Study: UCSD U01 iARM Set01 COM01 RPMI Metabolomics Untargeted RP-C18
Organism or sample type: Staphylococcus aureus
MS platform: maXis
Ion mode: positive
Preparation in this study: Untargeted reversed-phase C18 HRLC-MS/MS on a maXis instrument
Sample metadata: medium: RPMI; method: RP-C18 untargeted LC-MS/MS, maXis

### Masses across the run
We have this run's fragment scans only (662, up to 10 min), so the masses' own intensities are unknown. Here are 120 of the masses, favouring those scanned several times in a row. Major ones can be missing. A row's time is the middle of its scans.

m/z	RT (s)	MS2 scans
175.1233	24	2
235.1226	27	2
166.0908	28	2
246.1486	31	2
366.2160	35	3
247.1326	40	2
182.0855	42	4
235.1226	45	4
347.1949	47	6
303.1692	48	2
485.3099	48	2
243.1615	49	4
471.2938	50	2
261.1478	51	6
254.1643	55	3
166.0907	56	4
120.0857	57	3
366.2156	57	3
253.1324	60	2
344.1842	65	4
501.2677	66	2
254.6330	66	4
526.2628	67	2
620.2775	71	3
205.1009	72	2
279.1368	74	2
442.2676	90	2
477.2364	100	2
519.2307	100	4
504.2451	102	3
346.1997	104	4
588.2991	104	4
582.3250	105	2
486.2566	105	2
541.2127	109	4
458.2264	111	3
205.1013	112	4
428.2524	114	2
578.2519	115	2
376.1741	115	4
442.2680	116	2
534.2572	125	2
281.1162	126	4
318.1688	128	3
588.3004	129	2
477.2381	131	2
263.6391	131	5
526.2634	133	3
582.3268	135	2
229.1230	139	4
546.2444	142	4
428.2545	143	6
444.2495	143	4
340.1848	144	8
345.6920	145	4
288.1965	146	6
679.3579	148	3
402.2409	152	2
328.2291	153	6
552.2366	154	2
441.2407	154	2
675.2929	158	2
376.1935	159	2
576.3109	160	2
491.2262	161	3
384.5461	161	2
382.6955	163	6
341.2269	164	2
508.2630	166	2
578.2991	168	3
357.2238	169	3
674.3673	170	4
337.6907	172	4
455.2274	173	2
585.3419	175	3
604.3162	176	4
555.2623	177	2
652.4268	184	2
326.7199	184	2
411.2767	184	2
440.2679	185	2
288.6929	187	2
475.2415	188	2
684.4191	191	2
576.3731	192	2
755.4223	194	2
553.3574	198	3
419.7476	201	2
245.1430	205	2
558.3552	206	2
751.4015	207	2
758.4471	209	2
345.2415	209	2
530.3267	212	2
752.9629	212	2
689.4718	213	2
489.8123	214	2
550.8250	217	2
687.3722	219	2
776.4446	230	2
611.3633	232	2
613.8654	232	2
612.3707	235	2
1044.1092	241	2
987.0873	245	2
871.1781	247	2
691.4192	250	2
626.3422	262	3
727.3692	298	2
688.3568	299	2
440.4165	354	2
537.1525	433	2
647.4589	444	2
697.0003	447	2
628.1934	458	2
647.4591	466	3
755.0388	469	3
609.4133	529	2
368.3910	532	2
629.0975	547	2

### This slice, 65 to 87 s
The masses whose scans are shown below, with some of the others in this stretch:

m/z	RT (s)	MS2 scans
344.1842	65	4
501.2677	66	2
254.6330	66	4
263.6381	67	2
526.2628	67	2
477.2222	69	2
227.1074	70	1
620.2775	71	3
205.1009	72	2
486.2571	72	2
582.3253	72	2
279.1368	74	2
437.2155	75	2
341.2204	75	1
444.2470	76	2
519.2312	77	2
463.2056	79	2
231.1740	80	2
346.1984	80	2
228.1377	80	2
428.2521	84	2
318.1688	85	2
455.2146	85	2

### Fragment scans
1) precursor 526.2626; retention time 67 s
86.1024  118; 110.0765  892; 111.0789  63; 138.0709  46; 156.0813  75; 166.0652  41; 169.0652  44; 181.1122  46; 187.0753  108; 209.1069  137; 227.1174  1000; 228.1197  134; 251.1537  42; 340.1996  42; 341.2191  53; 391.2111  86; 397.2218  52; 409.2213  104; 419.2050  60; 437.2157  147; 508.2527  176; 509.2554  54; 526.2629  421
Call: Tentatively CC(C)CC(NC(=O)CNC(=O)C(N)CCC(=O)O)C(=O)NC(Cc1cnc[nH]1)C(=O)NC(C)C(=O)O or a related isomer (C22H35N7O8, [M+H]+). Confidence 0.51. Likely class: Polypeptides. A better scan would help confirm this.
Candidates for C22H35N7O8 [M+H]+, with the chance of each: CC(C)CC(NC(=O)CNC(=O)C(N)CCC(=O)O)C(=O)NC(Cc1cnc[nH]1)C(=O)NC(C)C(=O)O: 22%; CCC(C)C(NC(=O)CNC(=O)C(N)CCC(=O)O)C(=O)NC(Cc1cnc[nH]1)C(=O)NC(C)C(=O)O (in silico): 3%; not listed: 75%

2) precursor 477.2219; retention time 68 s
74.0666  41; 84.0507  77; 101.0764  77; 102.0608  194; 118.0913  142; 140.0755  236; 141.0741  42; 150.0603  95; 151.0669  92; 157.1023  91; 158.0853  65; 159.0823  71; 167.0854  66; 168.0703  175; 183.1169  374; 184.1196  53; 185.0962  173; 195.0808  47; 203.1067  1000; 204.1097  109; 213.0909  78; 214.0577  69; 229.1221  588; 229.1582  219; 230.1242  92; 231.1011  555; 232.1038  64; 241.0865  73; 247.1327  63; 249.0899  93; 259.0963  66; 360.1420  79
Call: C19H33N4O10+; most likely C19H32N4O10 as [M+H]+. No structure assigned. Confidence 0.95. Likely class: Polypeptides.
Candidates for C19H32N4O10 [M+H]+, with the chance of each: CC(C)C(NC(=O)C(CCC(=O)O)NC(=O)C(CCC(=O)O)NC(=O)C(N)C(C)O)C(=O)O (in silico): 14%; not listed: 86%

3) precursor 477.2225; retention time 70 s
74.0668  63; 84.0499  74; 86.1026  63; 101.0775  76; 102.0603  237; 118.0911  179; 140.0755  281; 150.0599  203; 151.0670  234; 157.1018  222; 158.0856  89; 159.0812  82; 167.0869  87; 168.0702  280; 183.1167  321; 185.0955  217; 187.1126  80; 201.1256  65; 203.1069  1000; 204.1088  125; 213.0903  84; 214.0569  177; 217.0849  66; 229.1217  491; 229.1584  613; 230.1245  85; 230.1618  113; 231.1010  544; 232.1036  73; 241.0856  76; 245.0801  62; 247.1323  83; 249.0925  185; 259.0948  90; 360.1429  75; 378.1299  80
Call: Reads as calcium adduct ion (CaC15H39N3O11+). Confidence 0.55.

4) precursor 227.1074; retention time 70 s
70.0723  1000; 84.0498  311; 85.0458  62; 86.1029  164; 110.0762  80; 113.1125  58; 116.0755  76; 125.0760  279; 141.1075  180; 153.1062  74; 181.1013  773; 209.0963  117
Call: Precursor loses H2O to 209.0963, CH2O2 to 181.1013, C3H2O3 to 141.1075.

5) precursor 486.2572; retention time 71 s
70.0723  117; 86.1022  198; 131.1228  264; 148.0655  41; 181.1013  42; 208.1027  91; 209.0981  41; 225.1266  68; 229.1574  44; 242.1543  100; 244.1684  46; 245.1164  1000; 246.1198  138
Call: Ion formula probably C21H36N5O8+. Confidence 0.54.

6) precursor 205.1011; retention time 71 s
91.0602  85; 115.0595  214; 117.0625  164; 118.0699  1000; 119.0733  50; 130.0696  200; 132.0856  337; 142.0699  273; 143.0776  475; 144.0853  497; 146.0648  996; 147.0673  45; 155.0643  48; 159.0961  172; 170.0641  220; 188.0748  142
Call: Formula candidates: C8H17N2O2S+ 0.89. The first would be C8H16N2O2S as [M+H]+. Precursor loses NH3 to 188.0748, H2O + NH3 to 170.0641, CH2O2 to 159.0961, C2H5NO2 to 130.0696.

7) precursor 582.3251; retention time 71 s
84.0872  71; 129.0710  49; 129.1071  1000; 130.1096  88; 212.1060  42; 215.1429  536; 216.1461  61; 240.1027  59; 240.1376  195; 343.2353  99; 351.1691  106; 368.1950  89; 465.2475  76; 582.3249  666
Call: C26H44N7O8+; most likely C26H43N7O8 as [M+H]+. No structure assigned.

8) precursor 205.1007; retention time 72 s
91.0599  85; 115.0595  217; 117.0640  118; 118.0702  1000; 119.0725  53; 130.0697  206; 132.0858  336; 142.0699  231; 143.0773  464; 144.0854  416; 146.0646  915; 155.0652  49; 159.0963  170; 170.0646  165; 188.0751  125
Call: Formula candidates: C8H17N2O2S+ 0.89. The first would be C8H16N2O2S as [M+H]+. Precursor loses NH3 to 188.0751, H2O + NH3 to 170.0646, CH2O2 to 159.0963, C2H5NO2 to 130.0697.

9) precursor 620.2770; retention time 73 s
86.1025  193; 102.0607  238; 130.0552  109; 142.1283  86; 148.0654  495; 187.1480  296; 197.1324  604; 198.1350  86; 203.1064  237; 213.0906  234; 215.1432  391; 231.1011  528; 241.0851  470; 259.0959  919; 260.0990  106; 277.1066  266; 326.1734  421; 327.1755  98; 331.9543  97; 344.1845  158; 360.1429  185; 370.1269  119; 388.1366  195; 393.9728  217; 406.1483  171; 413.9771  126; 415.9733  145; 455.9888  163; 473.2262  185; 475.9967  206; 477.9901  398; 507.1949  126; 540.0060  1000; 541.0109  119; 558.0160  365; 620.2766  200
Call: Elutes with scan 7, and together they fit one molecule, C26H43N7O8, as [M+H]+ there and [M+K]+ here. From this scan alone: C25H42N5O13+; most likely C25H41N5O13 as [M+H]+. No structure assigned. Confidence 0.96. Likely class: Polypeptides.

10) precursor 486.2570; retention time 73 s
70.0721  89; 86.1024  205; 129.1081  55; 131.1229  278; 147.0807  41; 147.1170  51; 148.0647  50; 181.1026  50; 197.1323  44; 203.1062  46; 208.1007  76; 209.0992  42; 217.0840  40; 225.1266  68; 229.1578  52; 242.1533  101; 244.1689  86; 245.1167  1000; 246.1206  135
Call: Ion formula probably C21H36N5O8+. Confidence 0.54.

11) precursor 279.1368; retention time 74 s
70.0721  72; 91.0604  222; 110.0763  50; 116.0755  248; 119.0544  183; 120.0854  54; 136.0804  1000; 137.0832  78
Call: Composition C14H19N2O4+; not identified further. A better scan would help confirm this. Much of the strong signal is not assigned to this ion.

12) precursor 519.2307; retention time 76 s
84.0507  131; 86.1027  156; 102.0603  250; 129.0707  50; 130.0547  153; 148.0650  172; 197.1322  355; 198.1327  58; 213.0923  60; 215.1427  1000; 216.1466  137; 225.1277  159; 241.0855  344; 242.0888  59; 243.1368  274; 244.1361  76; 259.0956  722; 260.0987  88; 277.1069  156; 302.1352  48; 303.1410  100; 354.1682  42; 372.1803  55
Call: C21H35N4O11+; most likely C21H34N4O11 as [M+H]+. No structure assigned. Confidence 0.93. Likely class: Polypeptides. A better scan would help confirm this.
Candidates for C21H34N4O11 [M+H]+, with the chance of each: CC(C)CC(NC(=O)C(N)CCC(=O)O)C(=O)NC(CCC(=O)O)C(=O)NC(CCC(=O)O)C(=O)O (in silico): 13%; not listed: 87%

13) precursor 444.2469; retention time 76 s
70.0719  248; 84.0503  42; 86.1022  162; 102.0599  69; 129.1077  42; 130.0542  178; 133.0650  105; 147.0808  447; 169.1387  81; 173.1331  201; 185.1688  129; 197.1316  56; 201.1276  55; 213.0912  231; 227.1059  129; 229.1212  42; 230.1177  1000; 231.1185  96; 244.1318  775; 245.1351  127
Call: C19H34N5O7+; most likely C19H33N5O7 as [M+H]+. No structure assigned. A better scan would help confirm this. Confidence 0.87.

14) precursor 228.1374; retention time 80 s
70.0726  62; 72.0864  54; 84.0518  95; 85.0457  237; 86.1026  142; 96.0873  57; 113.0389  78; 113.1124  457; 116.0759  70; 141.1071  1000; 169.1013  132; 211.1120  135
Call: Precursor loses NH3 to 211.1120. By mass alone: 113.0389 C9H5+.

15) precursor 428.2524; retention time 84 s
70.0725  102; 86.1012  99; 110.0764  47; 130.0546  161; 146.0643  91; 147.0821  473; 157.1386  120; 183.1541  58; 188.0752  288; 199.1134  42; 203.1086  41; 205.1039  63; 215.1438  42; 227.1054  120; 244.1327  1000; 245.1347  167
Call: Ion formula probably C19H34N5O6+. Confidence 0.62.
Candidates for C19H33N5O6 [M+H]+, with the chance of each: CCC(C)C(NC(=O)C(C)N)C(=O)N1CCCC1C(=O)NC(CCC(N)=O)C(=O)O (in silico): 9%; CC(C)CC(NC(=O)C(C)N)C(=O)N1CCCC1C(=O)NC(CCC(N)=O)C(=O)O (in silico): 4%; not listed: 87%

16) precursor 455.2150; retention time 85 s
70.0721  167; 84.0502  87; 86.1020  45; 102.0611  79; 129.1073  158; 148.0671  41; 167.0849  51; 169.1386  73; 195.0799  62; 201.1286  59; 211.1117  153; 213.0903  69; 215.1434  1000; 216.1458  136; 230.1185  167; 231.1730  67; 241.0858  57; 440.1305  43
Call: Ion formula probably C20H31N4O8+. The call may need more than this one scan. Confidence 0.59.

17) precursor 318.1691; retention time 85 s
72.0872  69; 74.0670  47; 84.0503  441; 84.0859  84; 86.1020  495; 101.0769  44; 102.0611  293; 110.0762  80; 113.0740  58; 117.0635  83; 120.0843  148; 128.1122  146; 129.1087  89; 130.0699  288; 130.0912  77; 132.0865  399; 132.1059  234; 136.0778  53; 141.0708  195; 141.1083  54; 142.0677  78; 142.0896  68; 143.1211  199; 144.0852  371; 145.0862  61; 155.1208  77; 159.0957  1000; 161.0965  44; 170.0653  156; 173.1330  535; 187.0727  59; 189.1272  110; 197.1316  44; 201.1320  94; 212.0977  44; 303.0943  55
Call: Ion formula probably C13H24N3O6+. The call may need more than this one scan. Much of the strong signal is not assigned to this ion.

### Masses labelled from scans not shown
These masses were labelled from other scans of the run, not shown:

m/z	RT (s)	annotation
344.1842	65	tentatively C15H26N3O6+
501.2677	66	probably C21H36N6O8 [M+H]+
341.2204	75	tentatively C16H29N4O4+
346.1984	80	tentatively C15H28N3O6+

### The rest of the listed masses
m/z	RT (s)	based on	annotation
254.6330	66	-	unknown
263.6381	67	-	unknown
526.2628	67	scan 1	tentatively CC(C)CC(NC(=O)CNC(=O)C(N)CCC(=O)O)C(=O)NC(Cc1cnc[nH]1)C(=O)NC(C)C(=O)O or an isomer, C22H35N7O8 [M+H]+
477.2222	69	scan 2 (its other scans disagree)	probably C19H32N4O10 [M+H]+
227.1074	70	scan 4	unknown
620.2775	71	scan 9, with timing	probably C25H41N5O13 [M+H]+, though it may just be [M+K]+ of the molecule that gives 582.3253 (C26H43N7O8)
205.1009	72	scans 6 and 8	unknown
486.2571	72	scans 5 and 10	tentatively C21H36N5O8+
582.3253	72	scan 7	probably C26H43N7O8 [M+H]+
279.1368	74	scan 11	probably C14H19N2O4+ (the spectrum may be mixed)
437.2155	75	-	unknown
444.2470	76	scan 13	probably C19H33N5O7 [M+H]+
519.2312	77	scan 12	probably C21H34N4O11 [M+H]+
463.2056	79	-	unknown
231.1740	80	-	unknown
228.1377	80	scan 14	unknown
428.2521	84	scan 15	tentatively C19H34N5O6+
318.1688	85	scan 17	tentatively C13H24N3O6+ (the spectrum may be mixed)
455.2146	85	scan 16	tentatively C20H31N4O8+